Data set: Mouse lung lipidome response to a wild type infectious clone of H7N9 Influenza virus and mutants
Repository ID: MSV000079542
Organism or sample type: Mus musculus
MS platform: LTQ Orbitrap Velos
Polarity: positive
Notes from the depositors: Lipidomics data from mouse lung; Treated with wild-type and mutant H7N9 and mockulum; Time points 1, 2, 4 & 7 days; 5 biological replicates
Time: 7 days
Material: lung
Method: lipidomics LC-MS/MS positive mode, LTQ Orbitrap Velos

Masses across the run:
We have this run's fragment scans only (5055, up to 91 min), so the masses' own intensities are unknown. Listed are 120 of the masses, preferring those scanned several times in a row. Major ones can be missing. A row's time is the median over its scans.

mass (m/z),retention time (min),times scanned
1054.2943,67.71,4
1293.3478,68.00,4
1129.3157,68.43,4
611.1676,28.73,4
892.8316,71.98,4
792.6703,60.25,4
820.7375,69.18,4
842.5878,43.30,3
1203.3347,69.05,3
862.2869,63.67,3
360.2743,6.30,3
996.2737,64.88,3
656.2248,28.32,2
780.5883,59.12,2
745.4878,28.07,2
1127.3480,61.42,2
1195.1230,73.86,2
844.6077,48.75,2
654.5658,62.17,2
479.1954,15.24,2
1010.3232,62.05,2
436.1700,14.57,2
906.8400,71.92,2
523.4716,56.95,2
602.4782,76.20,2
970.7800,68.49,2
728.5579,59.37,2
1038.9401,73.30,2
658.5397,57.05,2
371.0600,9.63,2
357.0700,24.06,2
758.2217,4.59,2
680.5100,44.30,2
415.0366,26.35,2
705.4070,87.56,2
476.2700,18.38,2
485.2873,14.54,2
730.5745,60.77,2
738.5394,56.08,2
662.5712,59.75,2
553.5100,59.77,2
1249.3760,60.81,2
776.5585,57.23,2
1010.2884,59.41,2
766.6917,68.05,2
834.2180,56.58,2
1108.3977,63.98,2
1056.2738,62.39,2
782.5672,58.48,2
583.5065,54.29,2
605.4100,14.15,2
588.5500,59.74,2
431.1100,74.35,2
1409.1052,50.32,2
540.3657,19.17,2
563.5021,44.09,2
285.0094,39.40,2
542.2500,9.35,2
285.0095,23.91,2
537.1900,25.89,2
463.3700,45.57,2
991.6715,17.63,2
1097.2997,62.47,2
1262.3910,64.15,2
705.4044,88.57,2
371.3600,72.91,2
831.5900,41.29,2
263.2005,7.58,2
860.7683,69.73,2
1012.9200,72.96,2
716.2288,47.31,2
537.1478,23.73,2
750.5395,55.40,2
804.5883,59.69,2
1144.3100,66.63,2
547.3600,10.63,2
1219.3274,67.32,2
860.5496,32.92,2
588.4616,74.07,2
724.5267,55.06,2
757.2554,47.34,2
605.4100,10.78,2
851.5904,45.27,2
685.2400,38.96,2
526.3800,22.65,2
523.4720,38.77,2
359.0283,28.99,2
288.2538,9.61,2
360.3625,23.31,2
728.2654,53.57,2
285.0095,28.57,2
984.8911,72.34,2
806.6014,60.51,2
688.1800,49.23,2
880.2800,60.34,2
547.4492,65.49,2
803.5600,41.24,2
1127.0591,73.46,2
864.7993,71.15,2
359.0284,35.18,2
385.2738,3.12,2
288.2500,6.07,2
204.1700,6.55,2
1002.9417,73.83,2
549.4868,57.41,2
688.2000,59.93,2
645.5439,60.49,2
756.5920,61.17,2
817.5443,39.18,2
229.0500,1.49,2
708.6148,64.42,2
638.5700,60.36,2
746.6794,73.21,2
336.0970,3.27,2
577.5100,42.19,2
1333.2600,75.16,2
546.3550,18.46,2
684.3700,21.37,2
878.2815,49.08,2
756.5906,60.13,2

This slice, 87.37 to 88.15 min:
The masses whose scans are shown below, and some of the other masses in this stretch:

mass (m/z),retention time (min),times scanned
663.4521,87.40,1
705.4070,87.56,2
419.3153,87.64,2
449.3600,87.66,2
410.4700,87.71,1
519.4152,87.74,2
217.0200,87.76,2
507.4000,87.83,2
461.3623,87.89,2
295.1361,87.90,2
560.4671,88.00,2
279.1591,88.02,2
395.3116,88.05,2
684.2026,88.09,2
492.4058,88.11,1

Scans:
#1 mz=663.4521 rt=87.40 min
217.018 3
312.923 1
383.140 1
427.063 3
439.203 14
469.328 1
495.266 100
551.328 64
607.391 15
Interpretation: Putatively Tris(2,4-di-tert-butylphenyl)phosphate (C42H63O4P, [M+H]+): CC(C)(C)c1ccc(OP(=O)(Oc2ccc(C(C)(C)C)cc2C(C)(C)C)Oc2ccc(C(C)(C)C)cc2C(C)(C)C)c(C(C)(C)C)c1.
Peaks:
- m/z 607.391 C38H56O4P+
- m/z 551.328 C34H48O4P+
- m/z 495.266 C30H40O4P+
- m/z 439.203 C26H32O4P+
- m/z 383.140 C22H24O4P+

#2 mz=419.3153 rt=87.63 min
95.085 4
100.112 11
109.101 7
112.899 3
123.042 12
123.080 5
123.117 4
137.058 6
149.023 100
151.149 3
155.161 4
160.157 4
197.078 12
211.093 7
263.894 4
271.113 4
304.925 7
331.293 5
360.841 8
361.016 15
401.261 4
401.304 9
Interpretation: Ion formula probably C26H43O4+. This scan alone may not settle the call.
Peaks:
- m/z 401.304 C26H41O3+
- m/z 149.023 C8H5O3+
- m/z 123.117 C9H15+
- m/z 123.080 C8H11O+
- m/z 109.101 C8H13+
- m/z 95.085 C7H11+

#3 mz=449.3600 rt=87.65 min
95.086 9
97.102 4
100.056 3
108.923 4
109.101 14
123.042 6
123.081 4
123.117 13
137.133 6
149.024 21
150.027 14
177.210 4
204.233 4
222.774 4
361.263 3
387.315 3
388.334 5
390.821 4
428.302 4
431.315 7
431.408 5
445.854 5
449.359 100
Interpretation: Low-mass fragments fit 123.117 C9H15+, 123.081 C8H11O+, 109.101 C8H13+, 97.102 C7H13+.

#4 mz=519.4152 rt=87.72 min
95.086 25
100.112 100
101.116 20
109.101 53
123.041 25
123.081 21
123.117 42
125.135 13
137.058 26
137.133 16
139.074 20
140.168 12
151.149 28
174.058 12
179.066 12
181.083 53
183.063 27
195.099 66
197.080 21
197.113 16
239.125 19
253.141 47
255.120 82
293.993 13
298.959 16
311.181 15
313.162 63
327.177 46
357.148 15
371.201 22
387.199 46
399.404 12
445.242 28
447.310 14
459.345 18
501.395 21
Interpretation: Low-mass fragments fit 151.149 C11H19+, 137.133 C10H17+, 123.117 C9H15+, 123.081 C8H11O+, 109.101 C8H13+, 100.112 C6H14N+, 95.086 C7H11+.

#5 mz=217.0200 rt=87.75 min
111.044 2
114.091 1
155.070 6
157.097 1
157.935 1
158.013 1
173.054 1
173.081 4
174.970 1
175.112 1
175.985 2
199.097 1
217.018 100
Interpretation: No confident match or formula.

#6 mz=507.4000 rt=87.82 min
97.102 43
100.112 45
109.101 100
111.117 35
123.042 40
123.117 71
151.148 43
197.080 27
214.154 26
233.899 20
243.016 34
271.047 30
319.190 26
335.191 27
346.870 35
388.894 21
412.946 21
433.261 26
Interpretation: Low-mass fragments fit 151.148 C11H19+, 123.117 C9H15+, 111.117 C8H15+, 109.101 C8H13+, 100.112 C6H14N+, 97.102 C7H13+.

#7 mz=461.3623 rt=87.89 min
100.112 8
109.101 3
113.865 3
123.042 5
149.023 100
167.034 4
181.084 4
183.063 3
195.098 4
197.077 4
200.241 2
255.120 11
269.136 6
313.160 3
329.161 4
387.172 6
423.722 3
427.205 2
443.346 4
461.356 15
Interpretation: C29H49O4+; most likely C29H48O4 as [M+H]+. No structure assigned. This scan alone may not settle the call.
Peaks:
- m/z 167.034 C8H7O4+
- m/z 149.023 C8H5O3+
Chance of each structure for C29H48O4 [M+H]+:
- 1-O-decyl 2-O-undecyl benzene-1,2-dicarboxylate, CCCCCCCCCCCOC(=O)c1ccccc1C(=O)OCCCCCCCCCC, p=15%
- 2-henicosoxycarbonylbenzoic acid, CCCCCCCCCCCCCCCCCCCCCOC(=O)c1ccccc1C(=O)O, p=5%
- not listed, p=80%

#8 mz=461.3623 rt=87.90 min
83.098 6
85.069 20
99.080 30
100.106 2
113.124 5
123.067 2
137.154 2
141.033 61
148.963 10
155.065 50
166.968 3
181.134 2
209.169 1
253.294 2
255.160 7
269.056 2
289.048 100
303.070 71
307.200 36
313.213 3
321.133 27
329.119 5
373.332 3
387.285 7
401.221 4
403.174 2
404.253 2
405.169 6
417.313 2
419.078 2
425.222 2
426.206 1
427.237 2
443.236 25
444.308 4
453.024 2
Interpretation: Ion formula C29H49O4+; adduct and structure open. This scan alone may not settle the call. Some main peaks are unassigned, so the spectrum may be mixed.

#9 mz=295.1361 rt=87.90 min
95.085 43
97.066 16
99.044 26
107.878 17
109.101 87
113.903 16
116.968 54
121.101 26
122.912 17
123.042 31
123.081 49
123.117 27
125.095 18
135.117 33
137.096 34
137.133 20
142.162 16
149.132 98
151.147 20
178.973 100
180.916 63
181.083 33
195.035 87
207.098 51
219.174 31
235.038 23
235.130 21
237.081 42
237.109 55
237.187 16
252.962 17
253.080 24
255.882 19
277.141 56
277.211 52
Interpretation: Low-mass fragments fit 149.132 C11H17+, 135.117 C10H15+, 123.117 C9H15+, 123.081 C8H11O+, 121.101 C9H13+, 109.101 C8H13+, 99.044 C5H7O2+, 97.066 C6H9O+, 95.085 C7H11+.

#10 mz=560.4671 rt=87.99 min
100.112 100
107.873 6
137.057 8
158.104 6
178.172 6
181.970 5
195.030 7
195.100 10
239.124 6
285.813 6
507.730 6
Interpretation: Ion formula probably C35H62NO4+.
Peaks:
- m/z 100.112 C6H14N+

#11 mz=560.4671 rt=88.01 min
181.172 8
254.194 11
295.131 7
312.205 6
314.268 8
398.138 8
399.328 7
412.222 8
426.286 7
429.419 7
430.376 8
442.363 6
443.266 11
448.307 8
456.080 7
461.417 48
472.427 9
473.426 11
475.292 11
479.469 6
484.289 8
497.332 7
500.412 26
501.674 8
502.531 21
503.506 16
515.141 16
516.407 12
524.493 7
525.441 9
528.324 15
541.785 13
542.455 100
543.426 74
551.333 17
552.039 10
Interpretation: Ion formula probably C35H62NO4+.

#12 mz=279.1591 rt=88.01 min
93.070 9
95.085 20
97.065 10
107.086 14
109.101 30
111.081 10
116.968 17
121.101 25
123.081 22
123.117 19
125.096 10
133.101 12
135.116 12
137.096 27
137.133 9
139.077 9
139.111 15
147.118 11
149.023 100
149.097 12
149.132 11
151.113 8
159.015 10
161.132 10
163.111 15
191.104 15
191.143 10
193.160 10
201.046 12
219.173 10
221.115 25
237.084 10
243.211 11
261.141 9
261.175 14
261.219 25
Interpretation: Ion formula C16H23O4+; adduct and structure open. Likely class: Benzene and substituted derivatives.
Peaks:
- m/z 191.143 C13H19O+
- m/z 163.111 C11H15O+
- m/z 161.132 C12H17+
- m/z 149.132 C11H17+
- m/z 149.023 C8H5O3+
- m/z 147.118 C11H15+
- m/z 139.111 C9H15O+
- m/z 137.133 C10H17+
- m/z 137.096 C9H13O+
- m/z 135.116 C10H15+
- m/z 133.101 C10H13+
- m/z 125.096 C8H13O+
- m/z 123.117 C9H15+
- m/z 123.081 C8H11O+
- m/z 121.101 C9H13+
- m/z 111.081 C7H11O+
- m/z 109.101 C8H13+
- m/z 107.086 C8H11+
- m/z 97.065 C6H9O+
- m/z 95.085 C7H11+
- m/z 93.070 C7H9+
Chance of each structure for C16H22O4 [M+H]+:
- Dibutyl phthalate, CCCCOC(=O)c1ccccc1C(=O)OCCCC, p=7%
- Octyl hydrogen phthalate, CCCCCCCCOC(=O)c1ccccc1C(=O)O, p=3%
- not listed, p=90%

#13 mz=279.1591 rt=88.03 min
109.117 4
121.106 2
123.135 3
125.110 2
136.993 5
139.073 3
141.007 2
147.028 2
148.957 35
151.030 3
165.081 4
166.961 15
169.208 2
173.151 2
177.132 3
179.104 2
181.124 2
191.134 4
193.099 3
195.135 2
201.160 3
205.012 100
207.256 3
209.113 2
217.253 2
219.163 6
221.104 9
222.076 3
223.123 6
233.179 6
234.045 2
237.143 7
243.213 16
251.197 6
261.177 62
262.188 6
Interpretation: Ion formula C16H23O4+; adduct and structure open. This scan alone may not settle the call. Some main peaks are unassigned, so the spectrum may be mixed.

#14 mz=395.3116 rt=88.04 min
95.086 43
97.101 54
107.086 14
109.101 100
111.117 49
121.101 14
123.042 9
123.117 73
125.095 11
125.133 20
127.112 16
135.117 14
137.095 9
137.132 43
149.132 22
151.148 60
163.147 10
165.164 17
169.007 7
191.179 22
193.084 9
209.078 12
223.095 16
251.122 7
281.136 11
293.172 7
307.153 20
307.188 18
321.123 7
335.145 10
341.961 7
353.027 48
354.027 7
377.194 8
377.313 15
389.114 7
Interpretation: Low-mass fragments fit 165.164 C12H21+, 163.147 C12H19+, 151.148 C11H19+, 149.132 C11H17+, 137.132 C10H17+, 135.117 C10H15+, 125.133 C9H17+, 123.117 C9H15+, 121.101 C9H13+, 111.117 C8H15+, 109.101 C8H13+, 107.086 C8H11+, 97.101 C7H13+, 95.086 C7H11+.

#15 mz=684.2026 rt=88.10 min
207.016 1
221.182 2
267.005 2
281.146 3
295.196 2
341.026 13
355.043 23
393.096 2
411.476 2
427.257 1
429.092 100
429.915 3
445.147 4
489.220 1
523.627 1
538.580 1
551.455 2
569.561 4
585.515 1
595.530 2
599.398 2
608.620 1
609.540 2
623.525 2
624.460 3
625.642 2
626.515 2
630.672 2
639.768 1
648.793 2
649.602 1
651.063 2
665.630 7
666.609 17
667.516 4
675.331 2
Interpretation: Reads as siloxane background ion. This scan alone may not settle the call.

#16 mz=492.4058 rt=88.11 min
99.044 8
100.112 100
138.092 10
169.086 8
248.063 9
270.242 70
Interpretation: Ion formula probably C30H54NO4+. This scan alone may not settle the call.
Peaks:
- m/z 270.242 C16H32NO2+
- m/z 169.086 C9H13O3+
- m/z 138.092 C8H12NO+
- m/z 100.112 C6H14N+
- m/z 99.044 C5H7O2+

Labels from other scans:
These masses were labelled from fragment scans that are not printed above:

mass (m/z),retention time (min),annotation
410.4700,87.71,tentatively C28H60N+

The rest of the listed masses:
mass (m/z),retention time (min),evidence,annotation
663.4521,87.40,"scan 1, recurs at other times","putatively Tris(2,4-di-tert-butylphenyl)phosphate, C42H63O4P [M+H]+, usually a lab contaminant (perhaps background, or a peak's tail)"
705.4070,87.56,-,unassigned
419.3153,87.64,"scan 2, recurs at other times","tentatively C26H43O4+ (perhaps background, or a peak's tail)"
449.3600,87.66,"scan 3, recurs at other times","unassigned (perhaps background, or a peak's tail)"
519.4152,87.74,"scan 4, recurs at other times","unassigned (perhaps background, or a peak's tail)"
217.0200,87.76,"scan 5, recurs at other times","unassigned (perhaps background, or a peak's tail)"
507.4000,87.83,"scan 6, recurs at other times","unassigned (perhaps background, or a peak's tail)"
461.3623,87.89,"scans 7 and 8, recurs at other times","probably C29H48O4 [M+H]+ (perhaps background, or a peak's tail)"
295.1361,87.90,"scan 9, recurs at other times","unassigned (perhaps background, or a peak's tail)"
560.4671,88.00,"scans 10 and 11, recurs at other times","tentatively C35H62NO4+ (perhaps background, or a peak's tail)"
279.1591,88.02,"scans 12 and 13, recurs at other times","C16H23O4+ (perhaps background, or a peak's tail)"
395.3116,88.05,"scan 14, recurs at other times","unassigned (perhaps background, or a peak's tail)"
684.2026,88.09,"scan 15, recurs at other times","probably a siloxane background ion (perhaps background, or a peak's tail)"
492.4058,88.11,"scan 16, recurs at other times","tentatively C30H54NO4+ (perhaps background, or a peak's tail)"